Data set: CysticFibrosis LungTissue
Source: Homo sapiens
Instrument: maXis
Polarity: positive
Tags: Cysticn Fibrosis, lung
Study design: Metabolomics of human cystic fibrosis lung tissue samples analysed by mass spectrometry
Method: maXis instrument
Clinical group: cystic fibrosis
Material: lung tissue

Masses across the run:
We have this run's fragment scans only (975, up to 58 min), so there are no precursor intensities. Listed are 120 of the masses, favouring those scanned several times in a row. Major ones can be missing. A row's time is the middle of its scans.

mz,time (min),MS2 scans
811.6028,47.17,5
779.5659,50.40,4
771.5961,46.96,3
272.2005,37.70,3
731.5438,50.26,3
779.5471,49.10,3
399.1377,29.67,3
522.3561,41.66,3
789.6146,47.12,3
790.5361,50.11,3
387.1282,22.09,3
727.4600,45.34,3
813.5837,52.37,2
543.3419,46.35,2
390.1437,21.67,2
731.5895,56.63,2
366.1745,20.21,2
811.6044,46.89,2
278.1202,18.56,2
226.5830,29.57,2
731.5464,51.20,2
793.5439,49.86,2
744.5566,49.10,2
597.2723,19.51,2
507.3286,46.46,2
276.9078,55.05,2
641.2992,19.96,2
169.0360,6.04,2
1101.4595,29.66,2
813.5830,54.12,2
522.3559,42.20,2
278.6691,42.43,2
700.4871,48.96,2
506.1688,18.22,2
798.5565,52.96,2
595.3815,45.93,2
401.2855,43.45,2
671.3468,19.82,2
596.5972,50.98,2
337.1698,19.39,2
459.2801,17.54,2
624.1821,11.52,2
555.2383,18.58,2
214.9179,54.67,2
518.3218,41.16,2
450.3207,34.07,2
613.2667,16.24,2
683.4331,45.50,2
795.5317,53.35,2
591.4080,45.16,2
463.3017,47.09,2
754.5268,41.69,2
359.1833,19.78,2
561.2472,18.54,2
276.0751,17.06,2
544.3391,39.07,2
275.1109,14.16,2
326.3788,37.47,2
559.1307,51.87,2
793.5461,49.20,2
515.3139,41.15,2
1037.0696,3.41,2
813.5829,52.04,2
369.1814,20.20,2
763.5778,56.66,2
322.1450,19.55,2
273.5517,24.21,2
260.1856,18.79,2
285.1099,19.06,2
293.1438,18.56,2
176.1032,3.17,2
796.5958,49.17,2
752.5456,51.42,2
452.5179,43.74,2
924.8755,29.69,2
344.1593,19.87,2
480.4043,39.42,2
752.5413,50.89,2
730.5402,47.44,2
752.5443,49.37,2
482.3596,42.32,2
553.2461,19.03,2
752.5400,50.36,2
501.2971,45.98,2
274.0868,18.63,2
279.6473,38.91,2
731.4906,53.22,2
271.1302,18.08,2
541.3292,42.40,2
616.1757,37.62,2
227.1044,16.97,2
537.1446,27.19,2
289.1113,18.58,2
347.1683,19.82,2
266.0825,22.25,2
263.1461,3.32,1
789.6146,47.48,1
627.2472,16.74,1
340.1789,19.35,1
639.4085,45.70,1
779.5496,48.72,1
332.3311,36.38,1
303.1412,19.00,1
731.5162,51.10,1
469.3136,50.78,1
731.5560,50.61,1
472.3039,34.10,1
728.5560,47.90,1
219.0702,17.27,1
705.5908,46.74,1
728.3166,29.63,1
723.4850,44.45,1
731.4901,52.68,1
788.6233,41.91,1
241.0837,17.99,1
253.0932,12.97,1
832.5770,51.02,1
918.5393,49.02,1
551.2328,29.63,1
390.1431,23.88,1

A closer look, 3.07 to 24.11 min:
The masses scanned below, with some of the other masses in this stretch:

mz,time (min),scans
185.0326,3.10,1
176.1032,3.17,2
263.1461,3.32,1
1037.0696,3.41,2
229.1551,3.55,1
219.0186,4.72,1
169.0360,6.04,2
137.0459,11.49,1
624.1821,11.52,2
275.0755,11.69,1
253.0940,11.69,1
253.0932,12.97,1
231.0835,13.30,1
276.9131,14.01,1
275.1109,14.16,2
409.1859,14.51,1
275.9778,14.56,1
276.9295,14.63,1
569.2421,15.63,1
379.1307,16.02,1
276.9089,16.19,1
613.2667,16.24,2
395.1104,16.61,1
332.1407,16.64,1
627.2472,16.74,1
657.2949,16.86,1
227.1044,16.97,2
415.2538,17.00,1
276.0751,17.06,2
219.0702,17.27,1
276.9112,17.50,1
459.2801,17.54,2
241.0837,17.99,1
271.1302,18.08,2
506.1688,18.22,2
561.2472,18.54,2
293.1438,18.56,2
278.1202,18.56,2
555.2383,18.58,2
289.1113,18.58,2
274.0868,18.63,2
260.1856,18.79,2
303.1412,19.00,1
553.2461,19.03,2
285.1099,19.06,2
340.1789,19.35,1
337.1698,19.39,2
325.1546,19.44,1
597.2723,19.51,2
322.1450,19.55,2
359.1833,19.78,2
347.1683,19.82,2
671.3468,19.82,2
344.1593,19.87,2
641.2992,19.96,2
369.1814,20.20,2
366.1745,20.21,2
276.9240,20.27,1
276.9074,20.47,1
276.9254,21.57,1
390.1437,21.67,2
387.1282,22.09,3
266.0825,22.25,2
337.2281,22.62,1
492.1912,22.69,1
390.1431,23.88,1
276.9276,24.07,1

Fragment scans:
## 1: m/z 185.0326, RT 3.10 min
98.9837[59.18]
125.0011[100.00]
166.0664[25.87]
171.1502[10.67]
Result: Best ion formula, uncertain: C5H10KN2O3+. This ion alone may not settle the call.
Annotated peaks:
125.0011 = C4H6KO2+ (loss of CH4N2O)
98.9837 = C2H4KO2+ (loss of C3H6N2O)

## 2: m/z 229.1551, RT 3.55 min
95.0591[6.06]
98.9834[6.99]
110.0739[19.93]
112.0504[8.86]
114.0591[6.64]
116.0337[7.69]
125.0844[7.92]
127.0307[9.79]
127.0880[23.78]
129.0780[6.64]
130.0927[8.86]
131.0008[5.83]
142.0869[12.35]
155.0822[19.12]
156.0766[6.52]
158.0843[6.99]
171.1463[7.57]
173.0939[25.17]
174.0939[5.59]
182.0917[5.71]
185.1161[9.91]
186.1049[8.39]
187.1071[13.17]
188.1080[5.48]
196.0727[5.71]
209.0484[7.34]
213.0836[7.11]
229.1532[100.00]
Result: Best ion formula, uncertain: C11H21N2O3+. This spectrum alone may not be enough to confirm it.
Annotated peaks:
229.1532 = precursor
187.1071 = C8H15N2O3+ (loss of C3H6)
185.1161 = C10H17O3+ (loss of CH4N2)
173.0939 = C7H13N2O3+ (loss of C4H8)
155.0822 = C7H11N2O2+ (loss of C4H10O)
142.0869 = C7H12NO2+ (loss of C4H9NO)
127.0880 = C6H11N2O+ (loss of C5H10O2)
116.0337 = C4H6NO3+ (loss of C7H15N)
95.0591 = C5H7N2+ (loss of C6H14O3)
Candidates for C11H20N2O3 [M]+, with the chance of each:
Tmap, CC(C(=O)N1CCCC1C(=O)[O-])[N+](C)(C)C (0.34)
other (0.66)

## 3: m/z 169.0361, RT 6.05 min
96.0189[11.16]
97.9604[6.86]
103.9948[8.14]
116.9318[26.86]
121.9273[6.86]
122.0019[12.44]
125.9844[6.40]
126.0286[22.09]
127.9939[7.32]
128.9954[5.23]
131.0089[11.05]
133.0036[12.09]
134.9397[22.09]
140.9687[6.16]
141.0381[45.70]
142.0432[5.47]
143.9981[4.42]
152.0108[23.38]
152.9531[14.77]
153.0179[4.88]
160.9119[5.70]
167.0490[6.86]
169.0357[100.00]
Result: The ion is C5H5N4O3+.

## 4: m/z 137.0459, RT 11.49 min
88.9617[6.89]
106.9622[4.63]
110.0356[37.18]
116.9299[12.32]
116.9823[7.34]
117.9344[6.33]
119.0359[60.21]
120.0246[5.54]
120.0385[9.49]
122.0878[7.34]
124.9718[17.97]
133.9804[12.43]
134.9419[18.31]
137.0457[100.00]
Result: [M+H]+ of C5H4N4O; a weak lead is Hypoxanthine, Oc1ncnc2nc[nH]c12 or something close to it.

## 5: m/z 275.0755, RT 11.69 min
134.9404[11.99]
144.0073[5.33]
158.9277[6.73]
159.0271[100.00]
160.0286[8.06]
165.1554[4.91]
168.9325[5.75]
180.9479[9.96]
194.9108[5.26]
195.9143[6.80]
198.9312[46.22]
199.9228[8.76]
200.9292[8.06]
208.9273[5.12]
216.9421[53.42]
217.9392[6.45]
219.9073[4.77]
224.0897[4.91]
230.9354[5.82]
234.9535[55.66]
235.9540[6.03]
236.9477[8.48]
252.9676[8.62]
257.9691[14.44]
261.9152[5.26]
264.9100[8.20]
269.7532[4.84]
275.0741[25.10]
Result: The ion is C10H12N4NaO4+. This ion alone may not settle the call. Some main peaks are unassigned, so the spectrum may be mixed.

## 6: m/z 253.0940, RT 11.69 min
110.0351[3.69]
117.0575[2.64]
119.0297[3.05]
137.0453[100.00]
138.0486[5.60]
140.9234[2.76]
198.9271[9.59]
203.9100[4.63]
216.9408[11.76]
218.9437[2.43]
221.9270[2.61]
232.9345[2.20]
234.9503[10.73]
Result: C10H13N4O4+; most likely C10H12N4O4 as [M+H]+. No structure assigned.
Annotated peaks:
137.0453 = C5H5N4O+ (loss of C5H8O3)

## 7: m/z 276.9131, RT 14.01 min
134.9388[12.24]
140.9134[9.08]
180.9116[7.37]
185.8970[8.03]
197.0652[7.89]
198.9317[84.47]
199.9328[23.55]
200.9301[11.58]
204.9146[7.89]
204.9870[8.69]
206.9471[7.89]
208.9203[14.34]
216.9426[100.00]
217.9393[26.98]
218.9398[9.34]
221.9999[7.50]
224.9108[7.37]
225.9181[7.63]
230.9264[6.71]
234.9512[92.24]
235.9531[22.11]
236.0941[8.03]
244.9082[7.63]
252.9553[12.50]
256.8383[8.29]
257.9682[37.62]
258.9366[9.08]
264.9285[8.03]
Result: Likely inorganic or metal-containing ion.

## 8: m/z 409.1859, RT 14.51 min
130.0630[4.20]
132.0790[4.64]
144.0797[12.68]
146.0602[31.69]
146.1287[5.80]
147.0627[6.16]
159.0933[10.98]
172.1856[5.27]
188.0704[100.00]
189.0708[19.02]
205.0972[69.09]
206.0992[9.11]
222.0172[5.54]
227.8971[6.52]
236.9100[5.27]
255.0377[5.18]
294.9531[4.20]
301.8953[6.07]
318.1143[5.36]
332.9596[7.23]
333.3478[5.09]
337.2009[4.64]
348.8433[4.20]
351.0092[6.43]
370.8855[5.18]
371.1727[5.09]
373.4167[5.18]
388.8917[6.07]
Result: The ion is C22H25N4O4+. Class: Indoles and derivatives.
Annotated peaks:
371.1727 = C19H23N4O4+ (loss of C3H2)
337.2009 = C20H25N4O+ (loss of C2O3)
318.1143 = C20H16NO3+ (loss of C2H9N3O)
255.0377 = C13H7N2O4+ (loss of C9H18N2)
205.0972 = C11H13N2O2+
188.0704 = C11H10NO2+
159.0933 = C10H11N2+
146.1287 = C6H16N3O+
146.0602 = C9H8NO+
144.0797 = C10H10N+

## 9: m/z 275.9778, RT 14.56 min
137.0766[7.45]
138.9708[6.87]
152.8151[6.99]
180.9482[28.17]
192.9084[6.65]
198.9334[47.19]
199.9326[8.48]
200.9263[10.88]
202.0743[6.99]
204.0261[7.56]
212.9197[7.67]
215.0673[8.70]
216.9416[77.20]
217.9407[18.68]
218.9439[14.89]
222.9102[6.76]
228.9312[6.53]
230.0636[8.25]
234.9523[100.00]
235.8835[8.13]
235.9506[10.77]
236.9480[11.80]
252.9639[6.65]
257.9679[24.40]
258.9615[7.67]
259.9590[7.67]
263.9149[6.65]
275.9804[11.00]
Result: Likely inorganic or metal-containing ion.

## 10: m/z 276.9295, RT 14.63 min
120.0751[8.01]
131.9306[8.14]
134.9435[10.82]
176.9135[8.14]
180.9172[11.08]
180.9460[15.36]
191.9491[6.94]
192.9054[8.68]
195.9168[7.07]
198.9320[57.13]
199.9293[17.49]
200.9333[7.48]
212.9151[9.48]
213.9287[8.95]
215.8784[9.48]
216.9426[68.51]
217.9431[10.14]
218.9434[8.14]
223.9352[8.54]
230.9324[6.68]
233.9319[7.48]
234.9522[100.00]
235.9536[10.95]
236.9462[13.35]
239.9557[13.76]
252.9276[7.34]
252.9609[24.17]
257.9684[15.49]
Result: Likely inorganic or metal-containing ion.

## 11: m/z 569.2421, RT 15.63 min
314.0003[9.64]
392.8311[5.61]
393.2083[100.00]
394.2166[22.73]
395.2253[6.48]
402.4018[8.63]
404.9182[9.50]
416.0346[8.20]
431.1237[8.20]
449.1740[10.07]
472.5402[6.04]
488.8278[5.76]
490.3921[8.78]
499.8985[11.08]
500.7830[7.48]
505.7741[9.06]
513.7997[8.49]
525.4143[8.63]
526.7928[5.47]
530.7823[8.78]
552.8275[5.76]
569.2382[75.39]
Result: C22H42NaO15+; most likely C22H42O15 as [M+Na]+. No structure assigned. A better scan would help confirm this.
Annotated peaks:
569.2382 = precursor
395.2253 = C18H35O9+ (loss of C4H7NaO6)
393.2083 = C16H34NaO9+ (loss of C6H8O6)
Candidates for C22H42O15 [M+Na]+, with the chance of each:
O=C(O)C1OC(OCCOCCOCCOCCOCCOCCOCCOCCO)C(O)C(O)C1O (in silico) (0.11)
other (0.89)

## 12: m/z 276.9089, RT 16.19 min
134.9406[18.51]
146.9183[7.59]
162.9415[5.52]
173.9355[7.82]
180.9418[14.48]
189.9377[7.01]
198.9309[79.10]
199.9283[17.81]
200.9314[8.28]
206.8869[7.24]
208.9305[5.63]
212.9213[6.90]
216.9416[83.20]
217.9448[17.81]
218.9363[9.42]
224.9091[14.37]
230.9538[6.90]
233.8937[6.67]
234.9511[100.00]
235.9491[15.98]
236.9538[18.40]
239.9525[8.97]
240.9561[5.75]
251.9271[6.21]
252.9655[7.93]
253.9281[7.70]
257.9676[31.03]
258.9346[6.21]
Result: Likely inorganic or metal-containing ion.

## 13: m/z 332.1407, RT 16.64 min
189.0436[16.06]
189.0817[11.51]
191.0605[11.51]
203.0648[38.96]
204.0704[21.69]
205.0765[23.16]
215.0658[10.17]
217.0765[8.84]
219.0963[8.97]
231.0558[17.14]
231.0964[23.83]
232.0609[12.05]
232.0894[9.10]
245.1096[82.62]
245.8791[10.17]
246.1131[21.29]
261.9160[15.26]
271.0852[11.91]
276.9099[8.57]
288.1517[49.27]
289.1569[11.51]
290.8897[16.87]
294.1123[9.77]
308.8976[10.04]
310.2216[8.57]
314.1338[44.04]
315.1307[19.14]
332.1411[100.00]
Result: C17H19FN3O3+; most likely C17H18FN3O3 as [M+H]+. No structure assigned. Class: Quinolines and derivatives.
Annotated peaks:
332.1411 = precursor
314.1338 = C17H17FN3O2+ (loss of H2O)
288.1517 = C16H19FN3O+ (loss of CO2)
271.0852 = C15H12FN2O2+ (loss of C2H7NO)
231.0558 = C12H8FN2O2+ (loss of C5H11NO)
191.0605 = C10H8FN2O+ (loss of C7H11NO2)
189.0817 = C11H10FN2+ (loss of C6H9NO3)

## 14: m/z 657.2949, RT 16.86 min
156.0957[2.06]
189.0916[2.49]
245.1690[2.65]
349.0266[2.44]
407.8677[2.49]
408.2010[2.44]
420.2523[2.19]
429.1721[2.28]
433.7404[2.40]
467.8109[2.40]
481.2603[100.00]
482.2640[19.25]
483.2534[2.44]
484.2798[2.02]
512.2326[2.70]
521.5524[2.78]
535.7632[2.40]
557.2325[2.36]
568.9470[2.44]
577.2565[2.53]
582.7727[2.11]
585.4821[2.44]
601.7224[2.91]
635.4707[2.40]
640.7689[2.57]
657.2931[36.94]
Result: C26H50NaO17+; most likely C26H50O17 as [M+Na]+. No structure assigned. A better scan would help confirm this.
Annotated peaks:
657.2931 = precursor
481.2603 = C20H42NaO11+ (loss of C6H8O6)
Candidates for C26H50O17 [M+Na]+, with the chance of each:
O=C(O)C1OC(OCCOCCOCCOCCOCCOCCOCCOCCOCCOCCO)C(O)C(O)C1O (in silico) (0.11)
other (0.89)

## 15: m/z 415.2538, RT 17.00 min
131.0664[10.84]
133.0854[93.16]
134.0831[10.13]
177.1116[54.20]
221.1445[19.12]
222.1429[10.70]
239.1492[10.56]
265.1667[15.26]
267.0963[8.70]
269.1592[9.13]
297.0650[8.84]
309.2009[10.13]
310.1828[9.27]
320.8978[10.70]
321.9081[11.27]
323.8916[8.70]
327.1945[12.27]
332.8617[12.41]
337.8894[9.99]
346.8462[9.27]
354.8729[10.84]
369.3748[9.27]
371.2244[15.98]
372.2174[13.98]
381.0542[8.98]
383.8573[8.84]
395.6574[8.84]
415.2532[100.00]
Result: [M+H]+ of C18H38O10; best candidate, uncertain: Nonaethylene glycol, OCCOCCOCCOCCOCCOCCOCCOCCOCCO.
Annotated peaks:
415.2532 = precursor
371.2244 = C16H35O9+ (loss of C2H4O)
269.1592 = C11H25O7+ (loss of C7H14O3)
265.1667 = C12H25O6+ (loss of C6H14O4)
239.1492 = C10H23O6+ (loss of C8H16O4)
177.1116 = C8H17O4+
133.0854 = C6H13O3+
Candidates for C18H38O10 [M+H]+, with the chance of each:
Nonaethylene glycol, OCCOCCOCCOCCOCCOCCOCCOCCOCCO (0.60)
other (0.40)

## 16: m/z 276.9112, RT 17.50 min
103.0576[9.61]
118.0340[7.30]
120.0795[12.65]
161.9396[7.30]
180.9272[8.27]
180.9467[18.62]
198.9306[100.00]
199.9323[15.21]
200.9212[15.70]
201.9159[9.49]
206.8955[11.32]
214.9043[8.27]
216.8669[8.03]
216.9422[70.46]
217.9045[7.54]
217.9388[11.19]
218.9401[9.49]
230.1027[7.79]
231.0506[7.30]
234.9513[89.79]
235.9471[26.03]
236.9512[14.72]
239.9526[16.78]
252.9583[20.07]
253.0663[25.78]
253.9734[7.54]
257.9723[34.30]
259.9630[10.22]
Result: Likely inorganic or metal-containing ion.

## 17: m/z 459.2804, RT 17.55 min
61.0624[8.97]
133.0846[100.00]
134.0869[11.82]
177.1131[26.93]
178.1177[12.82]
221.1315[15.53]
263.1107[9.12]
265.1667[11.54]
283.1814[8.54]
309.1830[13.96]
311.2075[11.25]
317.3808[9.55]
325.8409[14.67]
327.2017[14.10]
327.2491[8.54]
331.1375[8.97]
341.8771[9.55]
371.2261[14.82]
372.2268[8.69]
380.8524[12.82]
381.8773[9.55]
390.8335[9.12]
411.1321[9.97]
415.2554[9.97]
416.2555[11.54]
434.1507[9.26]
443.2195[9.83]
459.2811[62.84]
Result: [M+H]+ of C20H42O11, probably decaethylene glycol, OCCOCCOCCOCCOCCOCCOCCOCCOCCOCCO. Class: Organooxygen compounds.
Annotated peaks:
459.2811 = precursor
415.2554 = C18H39O10+ (loss of C2H4O)
371.2261 = C16H35O9+ (*OCCOCCOCCOCCOCCOCCOCCOCCO)
327.2017 = C14H31O8+ (*OCCOCCOCCOCCOCCOCCOCCO)
311.2075 = C14H31O7+ (*CCOCCOCCOCCOCCOCCOCCO)
265.1667 = C12H25O6+ (*CCOCCOCCOCCOCCOCCO)
221.1315 = C17H17+
177.1131 = C8H17O4+ (*CCOCCOCCOCCO)
133.0846 = C6H13O3+ (*CCOCCOCCO)
Candidates for C20H42O11 [M+H]+, with the chance of each:
decaethylene glycol, OCCOCCOCCOCCOCCOCCOCCOCCOCCOCCO (0.79)
other (0.21)

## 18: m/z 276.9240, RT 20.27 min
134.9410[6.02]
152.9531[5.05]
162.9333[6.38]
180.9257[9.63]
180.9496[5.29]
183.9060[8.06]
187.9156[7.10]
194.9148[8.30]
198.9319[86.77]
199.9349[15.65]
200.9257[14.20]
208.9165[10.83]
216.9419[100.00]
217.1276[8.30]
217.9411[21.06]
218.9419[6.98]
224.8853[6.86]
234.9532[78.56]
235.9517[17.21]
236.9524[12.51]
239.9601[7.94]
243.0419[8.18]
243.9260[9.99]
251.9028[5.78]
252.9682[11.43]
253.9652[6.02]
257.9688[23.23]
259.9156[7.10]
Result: Likely inorganic or metal-containing ion.

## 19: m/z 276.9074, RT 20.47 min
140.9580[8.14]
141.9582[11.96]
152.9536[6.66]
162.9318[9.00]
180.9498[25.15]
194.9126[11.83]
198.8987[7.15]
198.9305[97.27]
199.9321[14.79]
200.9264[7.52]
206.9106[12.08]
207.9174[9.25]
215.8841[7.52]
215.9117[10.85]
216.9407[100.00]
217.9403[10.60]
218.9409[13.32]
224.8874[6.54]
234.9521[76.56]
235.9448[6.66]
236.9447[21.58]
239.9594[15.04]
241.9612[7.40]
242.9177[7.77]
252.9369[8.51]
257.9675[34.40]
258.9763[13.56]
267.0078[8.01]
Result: Likely inorganic or metal-containing ion.

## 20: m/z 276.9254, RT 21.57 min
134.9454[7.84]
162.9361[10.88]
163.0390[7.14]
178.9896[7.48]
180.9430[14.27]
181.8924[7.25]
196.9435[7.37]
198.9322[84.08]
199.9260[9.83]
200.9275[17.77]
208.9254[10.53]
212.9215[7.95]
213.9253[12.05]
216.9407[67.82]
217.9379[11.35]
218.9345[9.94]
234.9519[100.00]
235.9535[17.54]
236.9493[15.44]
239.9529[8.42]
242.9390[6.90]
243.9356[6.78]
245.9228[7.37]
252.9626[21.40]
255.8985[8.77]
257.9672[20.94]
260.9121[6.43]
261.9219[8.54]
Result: Likely inorganic or metal-containing ion.

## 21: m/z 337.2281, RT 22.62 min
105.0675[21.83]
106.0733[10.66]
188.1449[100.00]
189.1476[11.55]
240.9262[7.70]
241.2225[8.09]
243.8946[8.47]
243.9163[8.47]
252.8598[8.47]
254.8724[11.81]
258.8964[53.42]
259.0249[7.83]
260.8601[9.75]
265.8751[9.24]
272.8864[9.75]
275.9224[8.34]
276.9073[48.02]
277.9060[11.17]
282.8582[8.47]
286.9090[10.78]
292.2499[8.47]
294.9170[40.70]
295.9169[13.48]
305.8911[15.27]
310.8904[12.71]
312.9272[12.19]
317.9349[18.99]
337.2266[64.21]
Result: Best ion formula, uncertain: C22H29N2O+. Some main peaks are unassigned, so the spectrum may be mixed.

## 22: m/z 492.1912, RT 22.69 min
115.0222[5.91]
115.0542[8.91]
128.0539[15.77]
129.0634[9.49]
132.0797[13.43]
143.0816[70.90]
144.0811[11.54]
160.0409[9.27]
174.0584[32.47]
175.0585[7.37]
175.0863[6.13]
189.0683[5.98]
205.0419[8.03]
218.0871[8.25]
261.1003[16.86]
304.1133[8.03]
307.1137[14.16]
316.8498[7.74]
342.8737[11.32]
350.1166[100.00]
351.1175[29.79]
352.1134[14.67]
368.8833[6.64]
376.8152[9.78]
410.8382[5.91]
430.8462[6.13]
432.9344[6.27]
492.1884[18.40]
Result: [M+H]+ of C22H29N5O6S, probably CCN1CCN(C(=O)NC(C(=O)NCC2NC(C(=O)O)C(C)(C)S2)c2ccccc2)C(=O)C1=O.
Annotated peaks:
492.1884 = precursor
352.1134 = C19H18N3O2S+
175.0863 = C10H11N2O+
174.0584 = C7H12NO2S+ (*CC1NC(C(=O)O)C(C)(C)S1)
160.0409 = C9H6NO2+
144.0811 = C10H10N+
143.0816 = C6H11N2O2+ (*N1CCN(CC)C(=O)C1=O)
132.0797 = C9H10N+
128.0539 = C6H10NS+
115.0542 = C9H7+
115.0222 = C5H7OS+
Candidates for C22H29N5O6S [M+H]+, with the chance of each:
CCN1CCN(C(=O)NC(C(=O)NCC2NC(C(=O)O)C(C)(C)S2)c2ccccc2)C(=O)C1=O (0.74)
other (0.26)

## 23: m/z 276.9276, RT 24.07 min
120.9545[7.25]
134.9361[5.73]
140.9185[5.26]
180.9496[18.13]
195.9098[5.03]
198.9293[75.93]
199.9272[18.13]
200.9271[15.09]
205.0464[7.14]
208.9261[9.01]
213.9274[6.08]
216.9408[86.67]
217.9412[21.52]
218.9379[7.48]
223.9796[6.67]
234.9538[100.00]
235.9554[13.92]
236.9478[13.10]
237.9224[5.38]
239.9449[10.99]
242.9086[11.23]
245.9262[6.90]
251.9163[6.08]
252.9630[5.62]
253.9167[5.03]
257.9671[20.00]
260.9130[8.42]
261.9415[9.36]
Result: Likely inorganic or metal-containing ion.

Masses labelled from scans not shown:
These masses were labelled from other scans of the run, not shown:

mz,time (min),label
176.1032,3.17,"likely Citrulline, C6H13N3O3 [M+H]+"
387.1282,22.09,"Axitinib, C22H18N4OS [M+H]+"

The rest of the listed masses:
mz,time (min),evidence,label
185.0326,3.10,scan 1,tentatively C5H10KN2O3+
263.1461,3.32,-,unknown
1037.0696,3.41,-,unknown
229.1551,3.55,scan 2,tentatively C11H21N2O3+
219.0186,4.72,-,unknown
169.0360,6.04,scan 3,probably C5H5N4O3+
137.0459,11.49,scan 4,"tentatively Hypoxanthine or an isomer, C5H4N4O [M+H]+"
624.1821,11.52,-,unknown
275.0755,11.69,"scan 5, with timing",probably [M+Na]+ of the molecule that gives 253.0940 (C10H12N4O4)
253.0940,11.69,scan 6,probably C10H12N4O4 [M+H]+
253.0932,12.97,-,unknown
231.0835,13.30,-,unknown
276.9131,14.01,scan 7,probably an inorganic or metal-containing ion
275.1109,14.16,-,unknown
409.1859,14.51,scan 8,C22H25N4O4+
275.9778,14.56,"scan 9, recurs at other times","probably an inorganic or metal-containing ion (perhaps background, or a peak's tail)"
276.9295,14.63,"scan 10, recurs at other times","probably an inorganic or metal-containing ion (perhaps background, or a peak's tail)"
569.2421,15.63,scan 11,probably C22H42O15 [M+Na]+
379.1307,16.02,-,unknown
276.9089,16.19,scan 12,probably an inorganic or metal-containing ion
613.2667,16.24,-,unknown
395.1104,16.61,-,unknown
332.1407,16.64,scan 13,probably C17H18FN3O3 [M+H]+
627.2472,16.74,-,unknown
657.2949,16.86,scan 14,probably C26H50O17 [M+Na]+
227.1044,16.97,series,"probably an ethoxylated polymer, one of a series with steps of C2H4O"
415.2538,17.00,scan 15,"tentatively Nonaethylene glycol, C18H38O10 [M+H]+, usually a lab contaminant"
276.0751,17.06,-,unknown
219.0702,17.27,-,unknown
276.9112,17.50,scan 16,probably an inorganic or metal-containing ion
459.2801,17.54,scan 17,"likely decaethylene glycol, C20H42O11 [M+H]+, usually a lab contaminant"
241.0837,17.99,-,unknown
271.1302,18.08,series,"probably an ethoxylated polymer, one of a series with steps of C2H4O"
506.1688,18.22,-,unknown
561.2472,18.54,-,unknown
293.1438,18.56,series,"probably an ethoxylated polymer, one of a series with steps of C2H4O"
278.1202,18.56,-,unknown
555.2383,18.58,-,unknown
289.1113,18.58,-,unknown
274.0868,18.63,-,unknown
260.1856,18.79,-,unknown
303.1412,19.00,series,"probably an ethoxylated polymer, one of a series with steps of C2H4O"
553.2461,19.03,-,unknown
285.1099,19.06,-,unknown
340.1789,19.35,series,"probably an ethoxylated polymer, one of a series with steps of C2H4O"
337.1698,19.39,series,"probably an ethoxylated polymer, one of a series with steps of C2H4O"
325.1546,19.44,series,"probably an ethoxylated polymer, one of a series with steps of C2H4O"
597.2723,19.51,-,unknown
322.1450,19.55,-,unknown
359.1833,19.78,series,"probably an ethoxylated polymer, one of a series with steps of C2H4O"
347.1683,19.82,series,"probably an ethoxylated polymer, one of a series with steps of C2H4O"
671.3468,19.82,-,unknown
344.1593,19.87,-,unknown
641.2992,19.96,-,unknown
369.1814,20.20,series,"probably an ethoxylated polymer, one of a series with steps of C2H4O"
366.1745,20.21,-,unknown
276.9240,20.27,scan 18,probably an inorganic or metal-containing ion
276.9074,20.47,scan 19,probably an inorganic or metal-containing ion
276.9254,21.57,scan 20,probably an inorganic or metal-containing ion
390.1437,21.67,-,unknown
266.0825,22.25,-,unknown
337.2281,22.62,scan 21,tentatively C22H29N2O+ (the spectrum may be mixed)
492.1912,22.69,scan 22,"likely CCN1CCN(C(=O)NC(C(=O)NCC2NC(C(=O)O)C(C)(C)S2)c2ccccc2)C(=O)C1=O, C22H29N5O6S [M+H]+"
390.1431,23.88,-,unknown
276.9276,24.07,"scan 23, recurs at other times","probably an inorganic or metal-containing ion (perhaps background, or a peak's tail)"

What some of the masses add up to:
- At 11.69 min, 2 masses probably come from one molecule, C10H12N4O4: 253.0940 [M+H]+ and 275.0755 [M+Na]+.